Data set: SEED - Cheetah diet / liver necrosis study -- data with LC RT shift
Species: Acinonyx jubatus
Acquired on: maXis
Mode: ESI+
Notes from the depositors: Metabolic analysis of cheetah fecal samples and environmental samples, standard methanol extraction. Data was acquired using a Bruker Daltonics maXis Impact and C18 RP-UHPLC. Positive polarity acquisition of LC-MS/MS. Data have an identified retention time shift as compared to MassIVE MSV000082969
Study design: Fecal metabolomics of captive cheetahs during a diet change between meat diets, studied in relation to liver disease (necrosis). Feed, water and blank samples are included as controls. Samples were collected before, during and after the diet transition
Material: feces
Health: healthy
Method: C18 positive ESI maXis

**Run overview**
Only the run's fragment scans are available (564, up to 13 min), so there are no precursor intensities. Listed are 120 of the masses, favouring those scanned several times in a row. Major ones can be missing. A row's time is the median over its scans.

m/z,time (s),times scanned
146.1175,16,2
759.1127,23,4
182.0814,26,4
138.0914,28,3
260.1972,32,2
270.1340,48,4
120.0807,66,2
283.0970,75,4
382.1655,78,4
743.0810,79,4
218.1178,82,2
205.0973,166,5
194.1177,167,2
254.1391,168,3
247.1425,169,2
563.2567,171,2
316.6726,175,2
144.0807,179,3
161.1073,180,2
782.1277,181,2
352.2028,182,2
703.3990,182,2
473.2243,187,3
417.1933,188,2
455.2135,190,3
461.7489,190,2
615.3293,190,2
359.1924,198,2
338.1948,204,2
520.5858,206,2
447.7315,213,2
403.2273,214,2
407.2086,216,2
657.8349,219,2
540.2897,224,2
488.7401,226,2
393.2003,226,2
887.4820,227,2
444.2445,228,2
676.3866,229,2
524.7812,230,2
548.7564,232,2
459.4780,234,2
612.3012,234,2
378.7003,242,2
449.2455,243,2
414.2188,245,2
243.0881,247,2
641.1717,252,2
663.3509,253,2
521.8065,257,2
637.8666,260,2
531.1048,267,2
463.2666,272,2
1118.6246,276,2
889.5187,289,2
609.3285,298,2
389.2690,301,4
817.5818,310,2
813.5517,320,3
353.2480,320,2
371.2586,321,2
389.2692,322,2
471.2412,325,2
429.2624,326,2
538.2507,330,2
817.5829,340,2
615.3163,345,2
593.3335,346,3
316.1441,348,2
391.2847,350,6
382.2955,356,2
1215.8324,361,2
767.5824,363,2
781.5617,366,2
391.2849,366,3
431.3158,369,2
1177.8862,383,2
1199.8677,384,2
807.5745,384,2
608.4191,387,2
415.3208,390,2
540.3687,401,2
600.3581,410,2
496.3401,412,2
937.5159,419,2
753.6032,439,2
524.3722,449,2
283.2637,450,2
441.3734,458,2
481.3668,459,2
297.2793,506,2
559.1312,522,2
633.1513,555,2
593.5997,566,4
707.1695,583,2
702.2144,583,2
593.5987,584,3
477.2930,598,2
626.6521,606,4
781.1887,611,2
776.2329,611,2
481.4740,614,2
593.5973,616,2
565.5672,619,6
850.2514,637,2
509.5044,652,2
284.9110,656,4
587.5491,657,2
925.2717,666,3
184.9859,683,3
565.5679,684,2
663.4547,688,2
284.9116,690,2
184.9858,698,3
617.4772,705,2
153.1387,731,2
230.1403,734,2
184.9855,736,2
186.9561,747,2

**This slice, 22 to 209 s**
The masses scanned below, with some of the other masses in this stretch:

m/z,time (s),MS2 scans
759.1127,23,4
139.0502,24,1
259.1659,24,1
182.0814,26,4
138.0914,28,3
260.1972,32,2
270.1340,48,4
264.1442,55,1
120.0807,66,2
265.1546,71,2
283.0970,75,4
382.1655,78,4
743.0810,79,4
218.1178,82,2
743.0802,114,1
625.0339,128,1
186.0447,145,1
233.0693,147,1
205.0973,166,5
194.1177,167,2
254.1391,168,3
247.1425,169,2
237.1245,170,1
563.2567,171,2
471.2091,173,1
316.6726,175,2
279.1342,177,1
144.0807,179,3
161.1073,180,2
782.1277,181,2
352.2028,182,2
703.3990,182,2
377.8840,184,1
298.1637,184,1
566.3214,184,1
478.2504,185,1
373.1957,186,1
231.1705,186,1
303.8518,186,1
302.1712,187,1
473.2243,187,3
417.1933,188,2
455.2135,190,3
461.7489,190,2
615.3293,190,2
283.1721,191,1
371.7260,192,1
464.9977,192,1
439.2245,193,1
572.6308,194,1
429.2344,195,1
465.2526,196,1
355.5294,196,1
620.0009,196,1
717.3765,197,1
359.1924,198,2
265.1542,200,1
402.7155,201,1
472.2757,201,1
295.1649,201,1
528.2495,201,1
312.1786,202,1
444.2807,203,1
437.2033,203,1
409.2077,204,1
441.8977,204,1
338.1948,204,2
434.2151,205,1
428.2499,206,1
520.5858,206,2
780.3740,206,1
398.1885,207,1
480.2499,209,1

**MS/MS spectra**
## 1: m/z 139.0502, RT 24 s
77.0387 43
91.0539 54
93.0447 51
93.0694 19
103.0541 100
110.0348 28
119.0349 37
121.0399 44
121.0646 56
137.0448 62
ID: Ion C6H7N2O2+, likely [M+H]+ of C6H6N2O2; structure open. Much of the strong signal is not assigned to this ion.

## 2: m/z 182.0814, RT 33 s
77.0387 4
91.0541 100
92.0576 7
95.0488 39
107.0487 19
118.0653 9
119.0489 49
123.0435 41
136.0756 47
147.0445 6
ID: [M+H]+, C9H11NO3, NC(Cc1ccc(O)cc1)C(=O)O, Tyrosine [level 2]. Class: Organic acids and derivatives / Carboxylic acids and derivatives.
Peak formulas, by exact mass:
- 77.0387 C6H5+ phenyl
- 91.0541 C7H7+ benzyl/tropylium
- 95.0488 C6H7O+ (*c1ccc(O)cc1)
- 107.0487 C7H7O+ hydroxybenzyl
- 118.0653 C8H8N+ (loss of CH2O2 + H2O)
- 119.0489 C8H7O+ (loss of CH5NO2)
- 123.0435 C7H7O2+ (loss of C2H5NO)
- 136.0756 C8H10NO+ tyrosine immonium
- 147.0445 C9H7O2+ (loss of H2O + NH3)

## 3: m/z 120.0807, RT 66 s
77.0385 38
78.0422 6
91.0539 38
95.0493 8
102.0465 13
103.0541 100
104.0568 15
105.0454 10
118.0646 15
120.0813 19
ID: Ion formula C8H10N+; adduct and structure open. Confidence 1.00.
Peak formulas, by exact mass:
- 77.0385 C6H5+ (loss of C2H5N)
- 91.0539 C7H7+ (loss of CH3N)
- 102.0465 C8H6+•
- 103.0541 C8H7+ (loss of NH3)
- 120.0813 precursor

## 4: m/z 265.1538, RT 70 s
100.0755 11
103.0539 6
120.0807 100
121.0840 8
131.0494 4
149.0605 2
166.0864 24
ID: Tentatively 2-(5-aminopentanoylamino)-3-phenylpropanoic acid, NCCCCC(=O)NC(Cc1ccccc1)C(=O)O or a related isomer (C14H20N2O3, [M+H]+). Confidence 0.52. Class: Carboxylic acids and derivatives.
Chance of each structure for C14H20N2O3 [M+H]+:
- 2-(5-aminopentanoylamino)-3-phenylpropanoic acid, NCCCCC(=O)NC(Cc1ccccc1)C(=O)O: 24%
- 2-(4-aminopentanoylamino)-3-phenylpropanoic acid, CC(N)CCC(=O)NC(Cc1ccccc1)C(=O)O: 11%
- 2-[(4-amino-2-methylbutanoyl)amino]-3-phenylpropanoic acid, CC(CCN)C(=O)NC(Cc1ccccc1)C(=O)O: 4%
- other: 61%
Peak formulas, by exact mass:
- 100.0755 C5H10NO+
- 103.0539 C8H7+
- 120.0807 C8H10N+
- 166.0864 C9H12NO2+ (loss of C5H9NO)

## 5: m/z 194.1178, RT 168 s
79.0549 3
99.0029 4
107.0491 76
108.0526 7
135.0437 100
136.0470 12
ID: Ion formula C11H16NO2+; adduct and structure open. Confidence 1.00.
Chance of each structure:
- (4-carboxyphenyl)methyl-trimethylazanium, C[N+](C)(C)Cc1ccc(C(=O)O)cc1 as [M]+: 14%
- 2-phenyl-2-(trimethylazaniumyl)acetate, C[N+](C)(C)C(C(=O)[O-])c1ccccc1 as [M+H]+: 3%
- C[N+](C)(C)CC(=O)c1ccc(O)cc1 as [M]+ (in silico): 3%
- other: 80%
Peak formulas, by exact mass:
- 107.0491 C7H7O+ (loss of C4H9NO)
- 135.0437 C8H7O2+ (loss of C3H9N)

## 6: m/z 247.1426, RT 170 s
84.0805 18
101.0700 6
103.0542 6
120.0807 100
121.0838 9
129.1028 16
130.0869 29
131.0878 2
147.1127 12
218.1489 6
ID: Low-mass fragments fit 147.1127 C6H15N2O2+, 130.0869 C6H12NO2+, 129.1028 C6H13N2O+, 120.0807 C8H10N+, 103.0542 C8H7+, 84.0805 C5H10N+. Often a marker: 120.0807 (phenylalanine immonium), 84.0805 (lysine or pipecolate immonium); isomers are possible.

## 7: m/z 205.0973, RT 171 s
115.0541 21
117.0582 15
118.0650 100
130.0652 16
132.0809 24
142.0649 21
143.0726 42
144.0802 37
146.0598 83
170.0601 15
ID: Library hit: Tryptophan; C11H12N2O2; [M+H]+; NC(Cc1c[nH]c2ccccc12)C(=O)O. (Organoheterocyclic compounds / Indoles and derivatives).
Peak formulas, by exact mass:
- 115.0541 C9H7+ (loss of C2H6N2O2)
- 117.0582 C8H7N+•
- 118.0650 C8H8N+ (*c1c[nH]c2ccccc12)
- 130.0652 C9H8N+ indolylmethyl (quinolinium)
- 132.0809 C9H10N+ (*Cc1c[nH]c2ccccc12)
- 142.0649 C10H8N+ (loss of CH5NO2)
- 143.0726 C10H9N+•
- 144.0802 C10H10N+ (loss of CH3NO2)
- 146.0598 C9H8NO+ (loss of C2H5NO)
- 170.0601 C11H8NO+ (loss of H2O + NH3)

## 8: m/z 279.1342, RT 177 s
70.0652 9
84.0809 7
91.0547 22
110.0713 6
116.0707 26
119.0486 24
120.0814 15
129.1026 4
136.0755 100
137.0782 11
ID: Level 3: C14H18N2O4 | [M+H]+ | tyrosyl-proline or isomer | NC(Cc1ccc(O)cc1)C(=O)N1CCCC1C(=O)O. (Carboxylic acids and derivatives).
Peak formulas, by exact mass:
- 70.0652 C4H8N+
- 84.0809 C5H10N+
- 91.0547 C7H7+
- 116.0707 C5H10NO2+
- 119.0486 C8H7O+
- 120.0814 C8H10N+
- 136.0755 C8H10NO+

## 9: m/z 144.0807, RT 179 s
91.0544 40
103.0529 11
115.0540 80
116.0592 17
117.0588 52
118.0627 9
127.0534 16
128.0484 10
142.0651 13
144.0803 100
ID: Ion formula C10H10N+; adduct and structure open. Confidence 1.00. Class: Indoles and derivatives.
Peak formulas, by exact mass:
- 91.0544 C7H7+ (loss of C3H3N)
- 115.0540 C9H7+ (loss of CH3N)
- 127.0534 C10H7+ (loss of NH3)
- 144.0803 precursor

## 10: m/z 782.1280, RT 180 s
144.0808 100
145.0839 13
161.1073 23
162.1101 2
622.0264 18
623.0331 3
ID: Low-mass fragments fit 161.1073 C10H13N2+, 144.0808 C10H10N+.

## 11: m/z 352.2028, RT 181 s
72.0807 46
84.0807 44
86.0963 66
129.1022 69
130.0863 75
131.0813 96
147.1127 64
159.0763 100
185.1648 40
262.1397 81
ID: Low-mass fragments fit 159.0763 C6H11N2O3+, 147.1127 C6H15N2O2+, 131.0813 C5H11N2O2+, 130.0863 C6H12NO2+, 129.1022 C6H13N2O+, 86.0963 C5H12N+, 84.0807 C5H10N+, 72.0807 C4H10N+. Often a marker: 86.0963 (leucine or isoleucine immonium), 84.0807 (lysine or pipecolate immonium); isomers are possible.

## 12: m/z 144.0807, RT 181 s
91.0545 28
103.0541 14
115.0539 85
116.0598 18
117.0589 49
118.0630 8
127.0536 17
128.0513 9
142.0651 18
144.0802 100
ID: Ion formula C10H10N+; adduct and structure open. Confidence 1.00.
Peak formulas, by exact mass:
- 91.0545 C7H7+ (loss of C3H3N)
- 103.0541 C8H7+ (loss of C2H3N)
- 115.0539 C9H7+ (loss of CH3N)
- 127.0536 C10H7+ (loss of NH3)
- 144.0802 precursor

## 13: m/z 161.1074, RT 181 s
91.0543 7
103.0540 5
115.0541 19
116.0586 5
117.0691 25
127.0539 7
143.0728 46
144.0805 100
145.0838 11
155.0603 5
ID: Likely Tryptamine, NCCc1c[nH]c2ccccc12 (C10H12N2, [M+H]+). Confidence 0.83. Class: Indoles and derivatives.
Chance of each structure for C10H12N2 [M+H]+:
- Tryptamine, NCCc1c[nH]c2ccccc12: 83%
- other: 17%
Peak formulas, by exact mass:
- 91.0543 C7H7+ (loss of C3H6N2)
- 103.0540 C8H7+ (loss of C2H6N2)
- 115.0541 C9H7+ (loss of CH6N2)
- 117.0691 C9H9+ (loss of CH4N2)
- 143.0728 C10H9N+•
- 144.0805 C10H10N+ (loss of NH3)

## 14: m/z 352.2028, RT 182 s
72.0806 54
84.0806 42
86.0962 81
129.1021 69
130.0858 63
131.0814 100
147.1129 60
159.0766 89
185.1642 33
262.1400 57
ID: Low-mass fragments fit 159.0766 C6H11N2O3+, 147.1129 C6H15N2O2+, 131.0814 C5H11N2O2+, 129.1021 C6H13N2O+, 86.0962 C5H12N+, 84.0806 C5H10N+, 72.0806 C4H10N+. Often a marker: 86.0962 (leucine or isoleucine immonium), 84.0806 (lysine or pipecolate immonium); isomers are possible.

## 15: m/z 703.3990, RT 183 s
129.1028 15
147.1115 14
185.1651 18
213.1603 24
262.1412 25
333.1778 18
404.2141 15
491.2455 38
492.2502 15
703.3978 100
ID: Ion C30H55N8O11+, likely [M+H]+ of C30H54N8O11; structure open. Confidence 0.88. Class: Carboxylic acids and derivatives.
Chance of each structure for C30H54N8O11 [M+H]+:
- CC(C)CC(NC(=O)C(N)C(C)C)C(=O)NC(CO)C(=O)NC(C)C(=O)NC(C)C(=O)NC(CC(=O)O)C(=O)NC(CCCCN)C(=O)O (in silico): 8%
- CCC(C)C(NC(=O)C(N)C(C)C)C(=O)NC(CO)C(=O)NC(C)C(=O)NC(C)C(=O)NC(CC(=O)O)C(=O)NC(CCCCN)C(=O)O (in silico): 6%
- other: 86%
Peak formulas, by exact mass:
- 129.1028 C6H13N2O+
- 185.1651 C10H21N2O+
- 213.1603 C11H21N2O2+
- 262.1412 C11H16N7O+
- 491.2455 C19H35N6O9+
- 703.3978 precursor

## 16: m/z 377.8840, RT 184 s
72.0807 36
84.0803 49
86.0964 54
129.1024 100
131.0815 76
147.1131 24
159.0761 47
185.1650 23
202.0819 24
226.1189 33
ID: Low-mass fragments fit 159.0761 C6H11N2O3+, 147.1131 C6H15N2O2+, 131.0815 C5H11N2O2+, 129.1024 C6H13N2O+, 86.0964 C5H12N+, 84.0803 C5H10N+, 72.0807 C4H10N+. Often a marker: 86.0964 (leucine or isoleucine immonium), 84.0803 (lysine or pipecolate immonium); isomers are possible.

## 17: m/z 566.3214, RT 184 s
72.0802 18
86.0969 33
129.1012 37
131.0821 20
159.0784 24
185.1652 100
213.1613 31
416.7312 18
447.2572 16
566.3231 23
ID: Low-mass fragments fit 86.0969 C5H12N+, 72.0802 C4H10N+. Often a marker: 86.0969 (leucine or isoleucine immonium); isomers are possible.

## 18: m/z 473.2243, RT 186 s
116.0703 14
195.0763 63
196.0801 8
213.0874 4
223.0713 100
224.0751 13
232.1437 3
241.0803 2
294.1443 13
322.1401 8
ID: Ion formula probably C20H33N4O9+. Another ion of the same compound would help confirm this. Confidence 0.58.
Peak formulas, by exact mass:
- 116.0703 C5H10NO2+
- 195.0763 C9H11N2O3+
- 223.0713 C10H11N2O4+
- 294.1443 C14H20N3O4+
- 322.1401 C15H20N3O5+

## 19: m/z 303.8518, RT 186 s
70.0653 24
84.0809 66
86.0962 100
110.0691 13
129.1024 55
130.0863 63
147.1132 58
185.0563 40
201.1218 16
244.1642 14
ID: Low-mass fragments fit 86.0962 C5H12N+, 84.0809 C5H10N+, 70.0653 C4H8N+. Often a marker: 86.0962 (leucine or isoleucine immonium), 84.0809 (lysine or pipecolate immonium), 70.0653 (proline immonium); isomers are possible.

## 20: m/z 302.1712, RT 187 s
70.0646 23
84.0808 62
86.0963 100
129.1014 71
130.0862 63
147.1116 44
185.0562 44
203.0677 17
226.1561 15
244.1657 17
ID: Ion formula probably C13H24N3O5+. Another ion of the same compound would help confirm this. Confidence 0.79.
Peak formulas, by exact mass:
- 70.0646 C4H8N+
- 84.0808 C5H10N+
- 86.0963 C5H12N+
- 129.1014 C6H13N2O+
- 130.0862 C6H12NO2+
- 185.0562 C7H9N2O4+
- 244.1657 C11H22N3O3+ (loss of C2H2O2)

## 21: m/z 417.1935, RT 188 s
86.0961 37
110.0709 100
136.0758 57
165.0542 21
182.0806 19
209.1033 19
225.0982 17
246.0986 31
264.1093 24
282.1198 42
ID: Low-mass fragments fit 136.0758 C8H10NO+, 110.0709 C5H8N3+, 86.0961 C5H12N+. Often a marker: 136.0758 (tyrosine immonium), 110.0709 (histidine immonium), 86.0961 (leucine or isoleucine immonium); isomers are possible.

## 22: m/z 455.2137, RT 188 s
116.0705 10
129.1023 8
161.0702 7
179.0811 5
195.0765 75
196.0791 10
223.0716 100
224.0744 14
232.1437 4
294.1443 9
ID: Ion formula probably C20H31N4O8+. The call may need more than this one scan. Confidence 0.66.
Chance of each structure for C20H32N4O9 [M+H-H2O]+:
- CC(C)C(NC(=O)C1CCCN1C(=O)C(CCC(=O)O)NC(=O)C(N)CCC(=O)O)C(=O)O (in silico): 12%
- other: 88%
Peak formulas, by exact mass:
- 116.0705 C5H10NO2+
- 129.1023 C6H13N2O+
- 161.0702 C9H9N2O+
- 179.0811 C9H11N2O2+
- 195.0765 C9H11N2O3+
- 223.0716 C10H11N2O4+
- 232.1437 C13H18N3O+
- 294.1443 C14H20N3O4+

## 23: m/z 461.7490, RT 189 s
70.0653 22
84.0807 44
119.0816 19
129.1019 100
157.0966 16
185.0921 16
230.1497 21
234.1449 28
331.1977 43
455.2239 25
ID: Low-mass fragments fit 119.0816 C4H11N2O2+, 84.0807 C5H10N+, 70.0653 C4H8N+. Often a marker: 84.0807 (lysine or pipecolate immonium), 70.0653 (proline immonium); isomers are possible.

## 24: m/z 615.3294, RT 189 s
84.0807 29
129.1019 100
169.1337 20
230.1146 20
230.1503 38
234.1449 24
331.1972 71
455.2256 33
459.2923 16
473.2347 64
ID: Low-mass fragments fit 169.1337 C9H17N2O+, 84.0807 C5H10N+. Often a marker: 84.0807 (lysine or pipecolate immonium); isomers are possible.

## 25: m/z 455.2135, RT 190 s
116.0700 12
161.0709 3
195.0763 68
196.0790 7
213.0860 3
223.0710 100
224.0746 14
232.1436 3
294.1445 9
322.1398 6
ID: Ranked ion formulas (unconfirmed): C20H31N4O8+ 0.14. Low-mass fragments fit 116.0700 C5H10NO2+.

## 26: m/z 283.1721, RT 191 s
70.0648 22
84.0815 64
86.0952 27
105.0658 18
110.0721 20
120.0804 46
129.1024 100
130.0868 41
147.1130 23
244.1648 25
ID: Low-mass fragments fit 105.0658 C3H9N2O2+, 70.0648 C4H8N+. Often a marker: 70.0648 (proline immonium); isomers are possible.

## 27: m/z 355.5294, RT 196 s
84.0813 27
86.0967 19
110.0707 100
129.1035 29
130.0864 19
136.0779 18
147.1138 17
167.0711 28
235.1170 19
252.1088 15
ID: Low-mass fragments fit 130.0864 C6H12NO2+, 110.0707 C5H8N3+, 86.0967 C5H12N+, 84.0813 C5H10N+. Often a marker: 110.0707 (histidine immonium), 86.0967 (leucine or isoleucine immonium), 84.0813 (lysine or pipecolate immonium); isomers are possible.

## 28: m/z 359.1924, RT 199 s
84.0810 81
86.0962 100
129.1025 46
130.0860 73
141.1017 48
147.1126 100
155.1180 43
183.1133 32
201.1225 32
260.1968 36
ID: Ion C15H27N4O6+, likely [M+H]+ of C15H26N4O6; structure open. This scan alone may not settle the call. Confidence 0.84.
Peak formulas, by exact mass:
- 84.0810 C5H10N+
- 86.0962 C5H12N+
- 129.1025 C6H13N2O+
- 130.0860 C6H12NO2+
- 141.1017 C7H13N2O+
- 147.1126 C6H15N2O2+
- 155.1180 C8H15N2O+
- 183.1133 C9H15N2O2+
- 260.1968 C12H26N3O3+ (loss of C3HNO3)

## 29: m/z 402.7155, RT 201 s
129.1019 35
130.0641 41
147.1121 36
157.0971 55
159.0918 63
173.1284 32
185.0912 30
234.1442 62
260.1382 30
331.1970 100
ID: Low-mass fragments fit 159.0918 C10H11N2+, 157.0971 C7H13N2O2+. Often a marker: 159.0918 (tryptophan immonium); isomers are possible.

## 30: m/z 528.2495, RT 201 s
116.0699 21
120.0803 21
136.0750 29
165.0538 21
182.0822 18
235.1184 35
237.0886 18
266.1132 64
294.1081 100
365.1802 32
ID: Low-mass fragments fit 120.0803 C8H10N+, 116.0699 C5H10NO2+. Often a marker: 120.0803 (phenylalanine immonium); isomers are possible.

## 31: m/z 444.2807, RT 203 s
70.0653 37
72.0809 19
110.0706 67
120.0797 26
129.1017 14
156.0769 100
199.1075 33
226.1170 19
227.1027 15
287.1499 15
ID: Ion C20H38N5O6+, likely [M+H]+ of C20H37N5O6; structure open. This scan alone may not settle the call. Confidence 0.78.
Chance of each structure for C20H37N5O6 [M+H]+:
- CC(NC(=O)C(NC(=O)C(N)C(C)C)C(C)C)C(=O)NCC(=O)NC(C(=O)O)C(C)C (in silico): 15%
- other: 85%
Peak formulas, by exact mass:
- 70.0653 C4H8N+
- 72.0809 C4H10N+
- 110.0706 C5H8N3+
- 129.1017 C6H13N2O+
- 156.0769 C6H10N3O2+
- 199.1075 C9H15N2O3+
- 227.1027 C10H15N2O4+
- 287.1499 C14H23O6+

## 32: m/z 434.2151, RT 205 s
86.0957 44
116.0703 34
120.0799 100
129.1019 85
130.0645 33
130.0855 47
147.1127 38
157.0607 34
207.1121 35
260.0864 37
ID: Low-mass fragments fit 157.0607 C6H9N2O3+, 147.1127 C6H15N2O2+, 130.0645 C9H8N+, 116.0703 C5H10NO2+, 86.0957 C5H12N+. Often a marker: 130.0645 (indole methylene), 86.0957 (leucine or isoleucine immonium); isomers are possible.

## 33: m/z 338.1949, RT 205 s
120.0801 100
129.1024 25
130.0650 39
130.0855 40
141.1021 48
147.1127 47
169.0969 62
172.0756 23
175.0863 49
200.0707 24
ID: Low-mass fragments fit 147.1127 C6H15N2O2+, 130.0650 C9H8N+, 129.1024 C6H13N2O+, 120.0801 C8H10N+. Often a marker: 130.0650 (indole methylene), 120.0801 (phenylalanine immonium); isomers are possible.

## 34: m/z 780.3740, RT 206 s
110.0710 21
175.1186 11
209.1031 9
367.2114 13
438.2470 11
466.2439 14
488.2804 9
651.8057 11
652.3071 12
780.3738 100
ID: Low-mass fragments fit 110.0710 C5H8N3+. Often a marker: 110.0710 (histidine immonium); isomers are possible.

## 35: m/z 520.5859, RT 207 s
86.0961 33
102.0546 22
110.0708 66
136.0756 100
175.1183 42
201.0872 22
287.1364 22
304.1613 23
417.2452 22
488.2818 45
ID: Low-mass fragments fit 110.0708 C5H8N3+, 102.0546 C4H8NO2+, 86.0961 C5H12N+. Often a marker: 110.0708 (histidine immonium), 86.0961 (leucine or isoleucine immonium); isomers are possible.

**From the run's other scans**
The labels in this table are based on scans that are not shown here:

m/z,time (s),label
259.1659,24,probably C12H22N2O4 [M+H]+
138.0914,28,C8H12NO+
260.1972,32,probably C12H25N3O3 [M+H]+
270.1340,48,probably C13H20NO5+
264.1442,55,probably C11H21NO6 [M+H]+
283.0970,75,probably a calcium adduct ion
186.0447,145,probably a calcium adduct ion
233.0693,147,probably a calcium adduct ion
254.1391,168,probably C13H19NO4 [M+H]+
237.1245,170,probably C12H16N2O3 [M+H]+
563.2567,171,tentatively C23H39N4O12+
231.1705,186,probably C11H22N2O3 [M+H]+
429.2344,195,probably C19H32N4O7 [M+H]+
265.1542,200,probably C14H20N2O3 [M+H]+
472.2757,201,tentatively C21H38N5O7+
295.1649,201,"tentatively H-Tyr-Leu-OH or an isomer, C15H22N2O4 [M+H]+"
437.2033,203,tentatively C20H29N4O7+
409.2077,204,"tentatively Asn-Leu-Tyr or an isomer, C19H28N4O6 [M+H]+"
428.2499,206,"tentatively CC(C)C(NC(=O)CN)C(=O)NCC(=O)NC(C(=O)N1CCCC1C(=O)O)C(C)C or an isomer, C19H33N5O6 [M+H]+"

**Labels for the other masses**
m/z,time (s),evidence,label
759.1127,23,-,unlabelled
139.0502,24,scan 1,probably C6H6N2O2 [M+H]+ (the spectrum may be mixed)
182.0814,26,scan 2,"putatively Tyrosine, C9H11NO3 [M+H]+"
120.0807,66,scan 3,C8H10N+
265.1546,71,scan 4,"tentatively 2-(5-aminopentanoylamino)-3-phenylpropanoic acid or an isomer, C14H20N2O3 [M+H]+"
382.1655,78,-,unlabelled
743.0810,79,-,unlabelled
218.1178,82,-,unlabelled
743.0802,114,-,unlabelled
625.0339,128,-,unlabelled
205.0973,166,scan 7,"putatively Tryptophan, C11H12N2O2 [M+H]+"
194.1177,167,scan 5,C11H16NO2+
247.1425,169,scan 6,unlabelled
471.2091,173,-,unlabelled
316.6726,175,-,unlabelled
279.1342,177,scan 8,"tentatively tyrosyl-proline or an isomer, C14H18N2O4 [M+H]+"
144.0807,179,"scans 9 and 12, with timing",probably [M+H-NH3]+ of the molecule that gives 161.1073 (likely Tryptamine)
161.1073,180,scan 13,"likely Tryptamine, C10H12N2 [M+H]+"
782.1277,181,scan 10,unlabelled
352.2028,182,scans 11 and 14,unlabelled
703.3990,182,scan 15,probably C30H54N8O11 [M+H]+
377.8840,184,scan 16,unlabelled
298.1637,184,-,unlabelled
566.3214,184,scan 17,unlabelled
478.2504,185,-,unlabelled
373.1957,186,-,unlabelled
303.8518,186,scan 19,unlabelled
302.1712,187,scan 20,tentatively C13H24N3O5+
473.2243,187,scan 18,tentatively C20H33N4O9+
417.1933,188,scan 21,unlabelled
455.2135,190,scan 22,tentatively C20H31N4O8+
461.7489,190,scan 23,unlabelled
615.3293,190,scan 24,unlabelled
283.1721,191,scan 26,unlabelled
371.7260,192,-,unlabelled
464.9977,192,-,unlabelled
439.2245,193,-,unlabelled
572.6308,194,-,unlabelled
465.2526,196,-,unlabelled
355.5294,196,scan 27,unlabelled
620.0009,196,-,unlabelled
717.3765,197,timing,probably [2M+H]+ of the molecule that gives 359.1924 (C15H26N4O6)
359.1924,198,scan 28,probably C15H26N4O6 [M+H]+
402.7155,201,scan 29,unlabelled
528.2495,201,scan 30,unlabelled
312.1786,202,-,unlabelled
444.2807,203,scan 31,probably C20H37N5O6 [M+H]+
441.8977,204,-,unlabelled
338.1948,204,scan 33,unlabelled
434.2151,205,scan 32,unlabelled
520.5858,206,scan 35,unlabelled
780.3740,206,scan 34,unlabelled
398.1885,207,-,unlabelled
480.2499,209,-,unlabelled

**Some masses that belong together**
- At 180 s, 2 masses probably come from one molecule, likely Tryptamine (C10H12N2): 161.1073 [M+H]+ and 144.0807 [M+H-NH3]+.
- At 198 s, 2 masses probably come from one molecule, C15H26N4O6: 359.1924 [M+H]+ and 717.3765 [2M+H]+.